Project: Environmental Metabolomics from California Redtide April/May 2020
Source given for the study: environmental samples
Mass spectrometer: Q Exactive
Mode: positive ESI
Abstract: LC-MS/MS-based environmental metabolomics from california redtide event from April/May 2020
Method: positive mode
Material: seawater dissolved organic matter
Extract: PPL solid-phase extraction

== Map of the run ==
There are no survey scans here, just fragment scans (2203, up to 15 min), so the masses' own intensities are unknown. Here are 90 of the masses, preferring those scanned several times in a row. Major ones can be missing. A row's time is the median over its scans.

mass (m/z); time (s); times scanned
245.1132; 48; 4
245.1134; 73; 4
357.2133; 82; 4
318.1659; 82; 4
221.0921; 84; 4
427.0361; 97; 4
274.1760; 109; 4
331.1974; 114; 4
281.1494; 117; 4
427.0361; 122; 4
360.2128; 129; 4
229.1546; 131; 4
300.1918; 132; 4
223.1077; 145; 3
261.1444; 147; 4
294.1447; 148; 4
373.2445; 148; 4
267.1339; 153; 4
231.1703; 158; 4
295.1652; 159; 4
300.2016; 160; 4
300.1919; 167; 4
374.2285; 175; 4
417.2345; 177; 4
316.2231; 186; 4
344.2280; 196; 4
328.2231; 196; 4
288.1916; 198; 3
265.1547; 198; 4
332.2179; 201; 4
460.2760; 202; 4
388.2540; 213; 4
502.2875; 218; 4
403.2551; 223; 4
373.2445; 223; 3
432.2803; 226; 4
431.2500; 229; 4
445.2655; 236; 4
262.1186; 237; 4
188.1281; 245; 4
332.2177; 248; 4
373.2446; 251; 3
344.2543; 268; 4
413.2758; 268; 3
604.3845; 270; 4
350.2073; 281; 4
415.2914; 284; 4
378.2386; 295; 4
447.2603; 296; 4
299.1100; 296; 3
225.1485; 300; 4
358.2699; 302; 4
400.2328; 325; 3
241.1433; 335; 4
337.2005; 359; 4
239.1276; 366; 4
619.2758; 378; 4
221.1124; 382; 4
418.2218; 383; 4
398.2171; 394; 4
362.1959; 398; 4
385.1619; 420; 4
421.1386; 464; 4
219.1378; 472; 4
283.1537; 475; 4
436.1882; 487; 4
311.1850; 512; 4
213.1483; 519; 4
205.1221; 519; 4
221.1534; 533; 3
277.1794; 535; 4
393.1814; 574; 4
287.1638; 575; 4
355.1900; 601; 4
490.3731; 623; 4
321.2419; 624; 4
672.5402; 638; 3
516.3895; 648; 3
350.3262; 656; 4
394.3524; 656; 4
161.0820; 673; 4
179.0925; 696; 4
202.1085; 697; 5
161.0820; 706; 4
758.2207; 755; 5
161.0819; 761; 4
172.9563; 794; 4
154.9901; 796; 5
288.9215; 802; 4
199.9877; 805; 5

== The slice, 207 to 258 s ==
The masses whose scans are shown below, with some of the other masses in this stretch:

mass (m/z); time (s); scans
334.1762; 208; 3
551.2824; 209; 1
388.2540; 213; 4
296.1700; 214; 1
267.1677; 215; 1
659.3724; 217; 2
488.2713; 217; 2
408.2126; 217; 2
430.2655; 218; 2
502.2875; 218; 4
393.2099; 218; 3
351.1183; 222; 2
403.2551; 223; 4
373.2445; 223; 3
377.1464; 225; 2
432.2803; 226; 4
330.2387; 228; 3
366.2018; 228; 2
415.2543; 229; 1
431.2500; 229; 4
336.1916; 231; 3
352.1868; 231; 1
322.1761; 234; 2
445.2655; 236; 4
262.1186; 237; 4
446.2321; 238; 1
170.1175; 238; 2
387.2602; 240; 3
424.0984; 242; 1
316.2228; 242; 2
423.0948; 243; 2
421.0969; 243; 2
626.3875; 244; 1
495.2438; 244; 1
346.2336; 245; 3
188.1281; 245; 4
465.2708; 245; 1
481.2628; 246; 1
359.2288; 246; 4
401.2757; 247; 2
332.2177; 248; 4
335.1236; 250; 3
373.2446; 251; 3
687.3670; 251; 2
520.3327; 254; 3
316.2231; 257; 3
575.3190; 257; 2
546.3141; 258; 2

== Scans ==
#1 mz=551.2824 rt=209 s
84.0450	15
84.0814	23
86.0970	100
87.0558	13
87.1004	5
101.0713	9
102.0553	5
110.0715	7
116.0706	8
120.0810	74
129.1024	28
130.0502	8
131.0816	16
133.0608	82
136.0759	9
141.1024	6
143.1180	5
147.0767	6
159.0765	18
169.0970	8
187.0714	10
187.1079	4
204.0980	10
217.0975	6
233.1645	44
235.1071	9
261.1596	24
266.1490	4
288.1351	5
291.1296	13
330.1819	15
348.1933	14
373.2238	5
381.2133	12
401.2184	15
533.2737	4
Ion C28H40N4NaO6+, likely [2M+Na]+ of C14H20N2O3; structure open. This ion alone may not settle the call. (p = 0.91).
Peaks: 84.0450 = C4H6NO+; 84.0814 = C5H10N+; 86.0970 = C5H12N+; 87.0558 = C3H7N2O+; 101.0713 = C4H9N2O+; 102.0553 = C4H8NO2+; 110.0715 = C5H8N3+; 116.0706 = C5H10NO2+; 120.0810 = C8H10N+; 129.1024 = C6H13N2O+; 130.0502 = C5H8NO3+; 131.0816 = C5H11N2O2+; 133.0608 = C4H9N2O3+; 136.0759 = C8H10NO+; 141.1024 = C7H13N2O+; 143.1180 = C7H15N2O+; 147.0767 = C5H11N2O3+; 159.0765 = C6H11N2O3+; 169.0970 = C8H13N2O2+; 187.0714 = C7H11N2O4+; 187.1079 = C8H15N2O3+; 204.0980 = C7H14N3O4+; 217.0975 = C12H13N2O2+; 233.1645 = C14H21N2O+; 235.1071 = C12H15N2O3+; 261.1596 = C15H21N2O2+; 288.1351 = C15H18N3O3+; 291.1296 = C10H19N4O6+; 330.1819 = C18H24N3O3+; 373.2238 = C20H29N4O3+; 381.2133 = C18H29N4O5+; 401.2184 = C21H29N4O4+; 533.2737 = C28H38N4NaO5+ (H2O lost)

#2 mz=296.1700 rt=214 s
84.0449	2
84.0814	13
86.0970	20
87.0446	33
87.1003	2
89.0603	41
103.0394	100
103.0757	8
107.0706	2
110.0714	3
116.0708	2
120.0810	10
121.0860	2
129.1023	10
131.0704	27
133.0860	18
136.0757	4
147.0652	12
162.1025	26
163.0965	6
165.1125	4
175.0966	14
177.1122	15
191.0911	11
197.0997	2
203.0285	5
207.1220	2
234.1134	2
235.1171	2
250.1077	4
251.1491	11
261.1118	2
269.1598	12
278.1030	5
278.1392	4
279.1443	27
Composition C12H26NO7+; not identified further. (p = 0.91).
Peaks: 87.0446 = C4H7O2+; 89.0603 = C4H9O2+; 103.0394 = C4H7O3+; 103.0757 = C5H11O2+; 131.0704 = C6H11O3+; 133.0860 = C6H13O3+; 147.0652 = C6H11O4+; 163.0965 = C7H15O4+; 165.1125 = C7H17O4+; 175.0966 = C8H15O4+; 177.1122 = C8H17O4+; 191.0911 = C8H15O5+; 251.1491 = C11H23O6+ (CH3NO lost); 269.1598 = C11H25O7+ (HCN lost); 279.1443 = C12H23O7+ (NH3 lost)

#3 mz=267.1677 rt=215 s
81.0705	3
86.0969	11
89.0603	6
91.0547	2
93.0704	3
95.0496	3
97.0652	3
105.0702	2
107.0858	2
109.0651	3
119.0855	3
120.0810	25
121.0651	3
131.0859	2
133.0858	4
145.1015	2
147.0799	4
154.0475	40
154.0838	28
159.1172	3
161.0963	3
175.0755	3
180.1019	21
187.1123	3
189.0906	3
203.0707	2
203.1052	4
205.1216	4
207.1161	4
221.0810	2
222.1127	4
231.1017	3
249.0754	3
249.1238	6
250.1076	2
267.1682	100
Ion C12H24N2NaO3+, likely [M+Na]+ of C12H24N2O3; structure open. (p = 0.96).
Peaks: 81.0705 = C6H9+; 86.0969 = C5H12N+; 91.0547 = C7H7+; 93.0704 = C7H9+; 95.0496 = C6H7O+; 97.0652 = C6H9O+; 105.0702 = C8H9+; 107.0858 = C8H11+; 109.0651 = C7H9O+; 119.0855 = C9H11+; 120.0810 = C8H10N+; 121.0651 = C8H9O+; 131.0859 = C10H11+; 145.1015 = C11H13+; 147.0799 = C10H11O+; 154.0475 = C5H9NNaO3+; 154.0838 = C6H13NNaO2+; 161.0963 = C11H13O+; 180.1019 = C10H14NO2+; 267.1682 = C12H24N2NaO3+ (precursor)

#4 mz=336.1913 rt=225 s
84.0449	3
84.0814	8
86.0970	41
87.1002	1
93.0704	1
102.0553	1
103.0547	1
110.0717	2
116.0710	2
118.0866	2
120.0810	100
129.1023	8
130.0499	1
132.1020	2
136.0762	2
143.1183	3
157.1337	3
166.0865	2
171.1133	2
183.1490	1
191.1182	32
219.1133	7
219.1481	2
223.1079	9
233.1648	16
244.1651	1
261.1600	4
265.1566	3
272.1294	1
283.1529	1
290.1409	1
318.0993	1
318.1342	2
[M+H]+ of C17H25N3O4; a weak lead is Leu-Phe-Gly, CC(C)CC(N)C(=O)NC(Cc1ccccc1)C(=O)NCC(=O)O or something close to it. (p = 0.52).
Ranked candidates for C17H25N3O4 [M+H]+: Leu-Phe-Gly, CC(C)CC(N)C(=O)NC(Cc1ccccc1)C(=O)NCC(=O)O 0.38; Ile-Phe-Gly, CCC(C)C(N)C(=O)NC(Cc1ccccc1)C(=O)NCC(=O)O 0.07; not listed 0.55
Peaks: 84.0814 = C5H10N+; 86.0970 = C5H12N+; 120.0810 = C8H10N+; 129.1023 = C6H13N2O+; 191.1182 = C11H15N2O+; 219.1133 = C12H15N2O2+; 223.1079 = C11H15N2O3+; 233.1648 = C14H21N2O+; 261.1600 = C15H21N2O2+ (C2H5NO2 lost)

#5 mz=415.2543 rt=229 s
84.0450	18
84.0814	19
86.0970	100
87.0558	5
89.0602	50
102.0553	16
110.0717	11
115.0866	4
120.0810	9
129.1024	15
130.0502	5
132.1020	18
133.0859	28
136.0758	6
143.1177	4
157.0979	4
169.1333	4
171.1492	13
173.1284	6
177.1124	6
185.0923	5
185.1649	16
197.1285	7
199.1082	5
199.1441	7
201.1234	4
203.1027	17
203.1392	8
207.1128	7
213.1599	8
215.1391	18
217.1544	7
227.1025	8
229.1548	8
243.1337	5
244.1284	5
Tentative composition C19H35N4O6+. This ion alone may not settle the call. (p = 0.85).
Peaks: 84.0450 = C4H6NO+; 84.0814 = C5H10N+; 86.0970 = C5H12N+; 87.0558 = C3H7N2O+; 89.0602 = C4H9O2+; 102.0553 = C4H8NO2+; 110.0717 = C5H8N3+; 115.0866 = C5H11N2O+; 120.0810 = C8H10N+; 129.1024 = C6H13N2O+; 130.0502 = C5H8NO3+; 132.1020 = C6H14NO2+; 133.0859 = C6H13O3+; 136.0758 = C8H10NO+; 143.1177 = C7H15N2O+; 169.1333 = C9H17N2O+; 171.1492 = C9H19N2O+; 173.1284 = C8H17N2O2+; 177.1124 = C8H17O4+; 185.0923 = C8H13N2O3+; 185.1649 = C10H21N2O+; 197.1285 = C10H17N2O2+; 199.1082 = C9H15N2O3+; 199.1441 = C10H19N2O2+; 201.1234 = C9H17N2O3+; 203.1027 = C8H15N2O4+; 203.1392 = C9H19N2O3+; 207.1128 = C11H15N2O2+; 213.1599 = C11H21N2O2+; 215.1391 = C10H19N2O3+; 217.1544 = C10H21N2O3+; 227.1025 = C10H15N2O4+; 229.1548 = C11H21N2O3+; 243.1337 = C11H19N2O4+

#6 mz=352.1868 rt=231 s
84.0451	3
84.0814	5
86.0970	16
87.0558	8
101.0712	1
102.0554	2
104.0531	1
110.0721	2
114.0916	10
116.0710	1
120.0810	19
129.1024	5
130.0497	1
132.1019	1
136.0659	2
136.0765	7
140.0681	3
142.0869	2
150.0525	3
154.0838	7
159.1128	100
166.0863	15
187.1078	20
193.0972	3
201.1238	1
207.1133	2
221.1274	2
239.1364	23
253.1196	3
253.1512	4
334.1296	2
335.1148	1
Ion C17H26N3O5+, likely [M+H]+ of C17H25N3O5; structure open. (p = 1.00).
Ranked candidates for C17H25N3O5 [M+H]+: Ser-Val-Phe, CC(C)C(NC(=O)C(N)CO)C(=O)NC(Cc1ccccc1)C(=O)O 0.24; Val-Ser-Phe, CC(C)C(N)C(=O)NC(CO)C(=O)NC(Cc1ccccc1)C(=O)O 0.04; not listed 0.72
Peaks: 84.0814 = C5H10N+; 86.0970 = C5H12N+; 87.0558 = C3H7N2O+; 114.0916 = C6H12NO+; 120.0810 = C8H10N+; 129.1024 = C6H13N2O+; 136.0765 = C8H10NO+; 159.1128 = C7H15N2O2+; 166.0863 = C9H12NO2+; 187.1078 = C8H15N2O3+

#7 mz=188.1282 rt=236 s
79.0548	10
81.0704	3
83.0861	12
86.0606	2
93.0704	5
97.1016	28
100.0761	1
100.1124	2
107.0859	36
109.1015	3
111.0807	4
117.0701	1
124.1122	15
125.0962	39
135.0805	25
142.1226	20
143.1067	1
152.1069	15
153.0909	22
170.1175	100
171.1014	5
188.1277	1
[M+H]+ of C9H17NO3; best candidate, uncertain: 9-amino-9-oxononanoic acid, NC(=O)CCCCCCCC(=O)O. (p = 0.53).
Ranked candidates for C9H17NO3 [M+H]+: 9-amino-9-oxononanoic acid, NC(=O)CCCCCCCC(=O)O 0.53; 8-amino-7-oxononanoic acid, CC(N)C(=O)CCCCCC(=O)O 0.07; 8-amino-2-methyl-8-oxooctanoic acid, CC(CCCCCC(N)=O)C(=O)O 0.05; not listed 0.35
Peaks: 79.0548 = C6H7+; 83.0861 = C6H11+; 93.0704 = C7H9+; 97.1016 = C7H13+ (C2H5NO3 lost); 107.0859 = C8H11+; 111.0807 = C7H11O+ (C2H7NO2 lost); 124.1122 = C8H14N+ (CH2O2 + H2O lost); 125.0962 = C8H13O+ (CH5NO2 lost); 135.0805 = C9H11O+ (2 H2O + NH3 lost); 142.1226 = C8H16NO+ (CH2O2 lost); 152.1069 = C9H14NO+ (2 H2O lost); 153.0909 = C9H13O2+ (H2O + NH3 lost); 170.1175 = C9H16NO2+ (H2O lost); 171.1014 = C9H15O3+ (NH3 lost); 188.1277 = C9H18NO3+ (precursor)

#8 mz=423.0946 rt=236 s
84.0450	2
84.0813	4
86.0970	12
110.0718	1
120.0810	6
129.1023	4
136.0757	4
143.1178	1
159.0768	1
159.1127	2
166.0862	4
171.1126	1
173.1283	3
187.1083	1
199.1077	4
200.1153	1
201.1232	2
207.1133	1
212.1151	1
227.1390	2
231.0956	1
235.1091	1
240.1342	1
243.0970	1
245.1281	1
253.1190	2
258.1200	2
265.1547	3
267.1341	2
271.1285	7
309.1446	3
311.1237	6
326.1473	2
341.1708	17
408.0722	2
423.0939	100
Fragments with one fitting formula: 159.1127 C7H15N2O2+, 159.0768 C6H11N2O3+, 143.1178 C7H15N2O+, 136.0757 C8H10NO+, 129.1023 C6H13N2O+, 120.0810 C8H10N+, 110.0718 C5H8N3+, 86.0970 C5H12N+, 84.0813 C5H10N+, 84.0450 C4H6NO+. Often a marker: 136.0757 (tyrosine immonium), 120.0810 (phenylalanine immonium), 86.0970 (leucine or isoleucine immonium); isomers are possible.

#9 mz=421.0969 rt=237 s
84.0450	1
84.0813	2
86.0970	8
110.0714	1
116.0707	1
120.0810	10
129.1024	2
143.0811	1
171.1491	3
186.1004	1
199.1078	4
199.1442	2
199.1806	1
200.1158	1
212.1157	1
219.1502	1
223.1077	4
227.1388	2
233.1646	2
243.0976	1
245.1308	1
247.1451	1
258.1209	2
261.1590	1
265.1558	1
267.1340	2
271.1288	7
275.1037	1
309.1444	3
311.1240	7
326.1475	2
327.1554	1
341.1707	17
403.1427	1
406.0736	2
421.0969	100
Fragments with one fitting formula: 171.1491 C9H19N2O+, 143.0811 C6H11N2O2+, 129.1024 C6H13N2O+, 120.0810 C8H10N+, 86.0970 C5H12N+, 84.0813 C5H10N+, 84.0450 C4H6NO+. Often a marker: 120.0810 (phenylalanine immonium), 86.0970 (leucine or isoleucine immonium); isomers are possible.

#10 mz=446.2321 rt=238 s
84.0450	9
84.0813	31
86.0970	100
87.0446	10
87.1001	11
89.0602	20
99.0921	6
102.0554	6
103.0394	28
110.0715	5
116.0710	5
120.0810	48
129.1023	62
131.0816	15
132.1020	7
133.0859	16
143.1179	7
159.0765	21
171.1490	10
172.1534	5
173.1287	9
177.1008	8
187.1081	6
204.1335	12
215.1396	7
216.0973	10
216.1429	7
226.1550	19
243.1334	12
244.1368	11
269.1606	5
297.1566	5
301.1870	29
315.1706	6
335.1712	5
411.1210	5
Candidate ion formulas, none certain: C20H36N3O6S+ 0.15. Fragments with one fitting formula: 173.1287 C8H17N2O2+, 159.0765 C6H11N2O3+, 143.1179 C7H15N2O+, 133.0859 C6H13O3+, 132.1020 C6H14NO2+, 131.0816 C5H11N2O2+, 129.1023 C6H13N2O+, 120.0810 C8H10N+, 116.0710 C5H10NO2+, 110.0715 C5H8N3+, 103.0394 C4H7O3+, 102.0554 C4H8NO2+, 99.0921 C5H11N2+, 89.0602 C4H9O2+, 87.0446 C4H7O2+, 86.0970 C5H12N+, 84.0813 C5H10N+, 84.0450 C4H6NO+. Often a marker: 133.0859 (polyethylene glycol unit), 120.0810 (phenylalanine immonium), 89.0602 (polyethylene glycol unit); isomers are possible.

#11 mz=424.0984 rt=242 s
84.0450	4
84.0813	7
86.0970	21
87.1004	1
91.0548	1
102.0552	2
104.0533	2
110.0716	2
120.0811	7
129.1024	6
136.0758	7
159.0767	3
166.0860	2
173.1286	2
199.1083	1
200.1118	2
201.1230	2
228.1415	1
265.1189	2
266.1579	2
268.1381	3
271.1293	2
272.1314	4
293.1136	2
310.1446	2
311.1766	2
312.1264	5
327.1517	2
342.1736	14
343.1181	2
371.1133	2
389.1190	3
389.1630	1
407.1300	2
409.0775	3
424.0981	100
Fragments with one fitting formula: 173.1286 C8H17N2O2+, 159.0767 C6H11N2O3+, 136.0758 C8H10NO+, 129.1024 C6H13N2O+, 120.0811 C8H10N+, 110.0716 C5H8N3+, 102.0552 C4H8NO2+, 91.0548 C7H7+, 86.0970 C5H12N+, 84.0813 C5H10N+, 84.0450 C4H6NO+. Often a marker: 136.0758 (tyrosine immonium), 120.0811 (phenylalanine immonium), 86.0970 (leucine or isoleucine immonium); isomers are possible.

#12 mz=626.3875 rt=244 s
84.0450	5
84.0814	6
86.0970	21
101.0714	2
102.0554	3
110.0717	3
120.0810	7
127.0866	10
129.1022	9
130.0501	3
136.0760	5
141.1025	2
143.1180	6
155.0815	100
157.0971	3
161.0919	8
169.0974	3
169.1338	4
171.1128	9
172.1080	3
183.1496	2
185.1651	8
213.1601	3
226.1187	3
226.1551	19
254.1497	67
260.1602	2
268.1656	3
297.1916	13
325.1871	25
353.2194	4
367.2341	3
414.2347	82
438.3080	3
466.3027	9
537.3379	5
Tentative composition C29H52N7O8+. (p = 0.65).
Peaks: 84.0450 = C4H6NO+; 84.0814 = C5H10N+; 86.0970 = C5H12N+; 120.0810 = C8H10N+; 127.0866 = C6H11N2O+; 129.1022 = C6H13N2O+; 136.0760 = C8H10NO+; 143.1180 = C7H15N2O+; 155.0815 = C7H11N2O2+; 161.0919 = C6H13N2O3+; 171.1128 = C8H15N2O2+; 185.1651 = C10H21N2O+; 226.1551 = C11H20N3O2+; 254.1497 = C12H20N3O3+; 414.2347 = C18H32N5O6+; 466.3027 = C23H40N5O5+

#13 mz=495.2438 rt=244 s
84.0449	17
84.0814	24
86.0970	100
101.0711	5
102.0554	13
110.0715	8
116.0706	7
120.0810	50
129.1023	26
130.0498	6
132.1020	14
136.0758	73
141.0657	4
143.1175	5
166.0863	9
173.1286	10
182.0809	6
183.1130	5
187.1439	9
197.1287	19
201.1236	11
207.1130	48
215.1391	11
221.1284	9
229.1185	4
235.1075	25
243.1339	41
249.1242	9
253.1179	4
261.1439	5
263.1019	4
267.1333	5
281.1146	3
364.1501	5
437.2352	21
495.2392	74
Fragments with one fitting formula: 173.1286 C8H17N2O2+, 136.0758 C8H10NO+, 132.1020 C6H14NO2+, 130.0498 C5H8NO3+, 129.1023 C6H13N2O+, 120.0810 C8H10N+, 116.0706 C5H10NO2+, 110.0715 C5H8N3+, 102.0554 C4H8NO2+, 86.0970 C5H12N+, 84.0814 C5H10N+, 84.0449 C4H6NO+. Often a marker: 136.0758 (tyrosine immonium), 120.0810 (phenylalanine immonium), 86.0970 (leucine or isoleucine immonium); isomers are possible.

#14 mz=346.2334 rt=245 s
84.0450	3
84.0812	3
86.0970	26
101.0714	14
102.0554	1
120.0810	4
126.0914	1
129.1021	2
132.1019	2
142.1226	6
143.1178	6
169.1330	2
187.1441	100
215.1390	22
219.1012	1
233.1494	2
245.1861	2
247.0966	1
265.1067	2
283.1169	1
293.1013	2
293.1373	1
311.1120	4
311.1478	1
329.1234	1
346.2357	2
[M+H]+ of C16H31N3O5; a weak lead is Thr-Ile-Leu, CCC(C)C(NC(=O)C(N)C(C)O)C(=O)NC(CC(C)C)C(=O)O or something close to it. (p = 0.51).
Ranked candidates for C16H31N3O5 [M+H]+: Thr-Ile-Leu, CCC(C)C(NC(=O)C(N)C(C)O)C(=O)NC(CC(C)C)C(=O)O 0.09; Thr-Ile-Ile, CCC(C)C(NC(=O)C(NC(=O)C(N)C(C)O)C(C)CC)C(=O)O 0.05; Thr-Leu-Leu, CC(C)CC(NC(=O)C(CC(C)C)NC(=O)C(N)C(C)O)C(=O)O 0.05; Thr-Leu-Ile, CCC(C)C(NC(=O)C(CC(C)C)NC(=O)C(N)C(C)O)C(=O)O 0.04; not listed 0.77
Peaks: 86.0970 = C5H12N+; 101.0714 = C4H9N2O+; 142.1226 = C8H16NO+; 143.1178 = C7H15N2O+; 187.1441 = C9H19N2O2+; 215.1390 = C10H19N2O3+; 346.2357 = C16H32N3O5+ (precursor)

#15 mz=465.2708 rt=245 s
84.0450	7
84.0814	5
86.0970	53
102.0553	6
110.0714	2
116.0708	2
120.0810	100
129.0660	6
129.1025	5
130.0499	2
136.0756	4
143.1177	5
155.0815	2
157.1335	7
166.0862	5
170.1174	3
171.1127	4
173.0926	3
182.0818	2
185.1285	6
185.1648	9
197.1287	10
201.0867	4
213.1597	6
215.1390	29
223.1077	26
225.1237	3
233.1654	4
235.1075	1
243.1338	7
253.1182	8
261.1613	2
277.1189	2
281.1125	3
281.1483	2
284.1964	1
Tentative composition C23H37N4O6+. (p = 0.81).
Peaks: 84.0450 = C4H6NO+; 84.0814 = C5H10N+; 86.0970 = C5H12N+; 102.0553 = C4H8NO2+; 120.0810 = C8H10N+; 129.0660 = C5H9N2O2+; 129.1025 = C6H13N2O+; 136.0756 = C8H10NO+; 143.1177 = C7H15N2O+; 157.1335 = C8H17N2O+; 166.0862 = C9H12NO2+; 185.1285 = C9H17N2O2+; 185.1648 = C10H21N2O+; 197.1287 = C10H17N2O2+; 201.0867 = C8H13N2O4+; 213.1597 = C11H21N2O2+; 215.1390 = C10H19N2O3+; 223.1077 = C11H15N2O3+; 243.1338 = C11H19N2O4+; 253.1182 = C12H17N2O4+

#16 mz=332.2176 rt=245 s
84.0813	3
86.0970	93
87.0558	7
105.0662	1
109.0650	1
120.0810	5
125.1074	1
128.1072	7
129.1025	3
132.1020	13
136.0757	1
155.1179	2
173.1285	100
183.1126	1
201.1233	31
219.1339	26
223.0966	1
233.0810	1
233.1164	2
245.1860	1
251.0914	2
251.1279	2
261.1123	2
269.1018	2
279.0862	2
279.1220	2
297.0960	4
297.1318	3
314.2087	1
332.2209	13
Ion C15H30N3O5+, likely [M+H]+ of C15H29N3O5; structure open. (p = 0.98).
Ranked candidates for C15H29N3O5 [M+H]+: Ile-Ser-Ile, CCC(C)C(N)C(=O)NC(CO)C(=O)NC(C(=O)O)C(C)CC 0.11; Leu-Ser-Leu, CC(C)CC(N)C(=O)NC(CO)C(=O)NC(CC(C)C)C(=O)O 0.06; Ile-Ser-Leu, CCC(C)C(N)C(=O)NC(CO)C(=O)NC(CC(C)C)C(=O)O 0.04; Leu-Ser-Ile, CCC(C)C(NC(=O)C(CO)NC(=O)C(N)CC(C)C)C(=O)O 0.04; not listed 0.75
Peaks: 86.0970 = C5H12N+; 87.0558 = C3H7N2O+; 120.0810 = C8H10N+; 128.1072 = C7H14NO+; 132.1020 = C6H14NO2+; 173.1285 = C8H17N2O2+; 201.1233 = C9H17N2O3+; 219.1339 = C9H19N2O4+; 332.2209 = C15H30N3O5+ (precursor)

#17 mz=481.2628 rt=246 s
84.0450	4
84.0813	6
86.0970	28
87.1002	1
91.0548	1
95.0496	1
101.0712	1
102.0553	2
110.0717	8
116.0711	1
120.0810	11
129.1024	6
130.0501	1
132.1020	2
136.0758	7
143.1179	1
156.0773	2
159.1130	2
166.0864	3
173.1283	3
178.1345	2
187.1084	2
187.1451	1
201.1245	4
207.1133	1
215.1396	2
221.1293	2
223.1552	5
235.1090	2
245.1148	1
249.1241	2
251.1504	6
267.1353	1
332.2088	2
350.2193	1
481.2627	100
Fragments with one fitting formula: 173.1283 C8H17N2O2+, 159.1130 C7H15N2O2+, 156.0773 C6H10N3O2+, 136.0758 C8H10NO+, 132.1020 C6H14NO2+, 129.1024 C6H13N2O+, 120.0810 C8H10N+, 116.0711 C5H10NO2+, 110.0717 C5H8N3+, 102.0553 C4H8NO2+, 101.0712 C4H9N2O+, 86.0970 C5H12N+, 84.0813 C5H10N+, 84.0450 C4H6NO+. Often a marker: 136.0758 (tyrosine immonium), 120.0810 (phenylalanine immonium), 110.0717 (histidine immonium); isomers are possible.

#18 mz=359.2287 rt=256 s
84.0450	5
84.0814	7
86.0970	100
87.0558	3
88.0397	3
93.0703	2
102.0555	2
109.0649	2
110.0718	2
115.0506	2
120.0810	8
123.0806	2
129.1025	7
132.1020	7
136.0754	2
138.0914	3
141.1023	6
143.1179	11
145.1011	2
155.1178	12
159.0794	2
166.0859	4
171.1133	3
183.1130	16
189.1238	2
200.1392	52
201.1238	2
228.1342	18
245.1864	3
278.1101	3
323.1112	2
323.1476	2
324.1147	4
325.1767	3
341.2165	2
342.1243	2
[M+H]+ of C16H30N4O5; a weak lead is Asn-Leu-Ile, CCC(C)C(NC(=O)C(CC(C)C)NC(=O)C(N)CC(N)=O)C(=O)O or something close to it. (p = 0.52).
Peaks: 84.0450 = C4H6NO+; 84.0814 = C5H10N+; 86.0970 = C5H12N+; 120.0810 = C8H10N+; 129.1025 = C6H13N2O+; 132.1020 = C6H14NO2+; 141.1023 = C7H13N2O+; 143.1179 = C7H15N2O+; 155.1178 = C8H15N2O+; 183.1130 = C9H15N2O2+; 200.1392 = C9H18N3O2+; 228.1342 = C10H18N3O3+

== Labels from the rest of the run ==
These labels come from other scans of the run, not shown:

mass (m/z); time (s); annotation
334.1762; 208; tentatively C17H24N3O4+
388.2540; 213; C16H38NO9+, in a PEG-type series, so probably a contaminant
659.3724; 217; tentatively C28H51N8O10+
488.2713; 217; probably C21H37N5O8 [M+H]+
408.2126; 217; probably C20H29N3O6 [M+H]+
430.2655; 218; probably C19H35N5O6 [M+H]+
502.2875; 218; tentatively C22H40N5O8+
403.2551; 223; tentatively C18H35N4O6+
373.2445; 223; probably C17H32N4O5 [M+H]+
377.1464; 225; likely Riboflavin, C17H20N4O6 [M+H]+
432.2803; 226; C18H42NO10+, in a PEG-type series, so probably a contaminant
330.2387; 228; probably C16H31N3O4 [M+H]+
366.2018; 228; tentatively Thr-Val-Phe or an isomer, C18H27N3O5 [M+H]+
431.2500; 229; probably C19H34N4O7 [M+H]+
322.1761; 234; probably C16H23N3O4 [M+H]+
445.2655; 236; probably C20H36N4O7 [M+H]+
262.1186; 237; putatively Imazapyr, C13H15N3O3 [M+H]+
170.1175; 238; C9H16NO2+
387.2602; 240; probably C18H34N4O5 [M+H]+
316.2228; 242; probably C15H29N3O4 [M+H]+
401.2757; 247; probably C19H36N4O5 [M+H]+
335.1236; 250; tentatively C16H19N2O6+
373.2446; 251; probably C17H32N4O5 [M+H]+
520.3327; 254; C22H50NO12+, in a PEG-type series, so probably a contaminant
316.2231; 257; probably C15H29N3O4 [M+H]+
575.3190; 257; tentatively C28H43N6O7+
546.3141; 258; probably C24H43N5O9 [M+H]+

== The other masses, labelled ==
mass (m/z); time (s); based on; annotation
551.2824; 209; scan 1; probably C14H20N2O3 [2M+Na]+
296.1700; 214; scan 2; C12H26NO7+
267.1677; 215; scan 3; probably C12H24N2O3 [M+Na]+
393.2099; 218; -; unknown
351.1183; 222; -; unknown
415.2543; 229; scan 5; tentatively C19H35N4O6+
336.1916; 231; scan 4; tentatively Leu-Phe-Gly or an isomer, C17H25N3O4 [M+H]+
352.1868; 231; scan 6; probably C17H25N3O5 [M+H]+
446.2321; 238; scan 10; unknown
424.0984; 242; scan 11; unknown
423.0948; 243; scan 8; unknown
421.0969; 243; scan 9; unknown
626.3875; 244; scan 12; tentatively C29H52N7O8+
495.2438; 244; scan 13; unknown
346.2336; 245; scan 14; tentatively Thr-Ile-Leu or an isomer, C16H31N3O5 [M+H]+
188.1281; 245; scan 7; tentatively 9-amino-9-oxononanoic acid, C9H17NO3 [M+H]+
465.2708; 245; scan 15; tentatively C23H37N4O6+
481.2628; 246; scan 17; unknown
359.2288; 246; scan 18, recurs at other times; tentatively Asn-Leu-Ile or an isomer, C16H30N4O5 [M+H]+ (perhaps background, or a peak's tail)
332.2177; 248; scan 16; probably C15H29N3O5 [M+H]+
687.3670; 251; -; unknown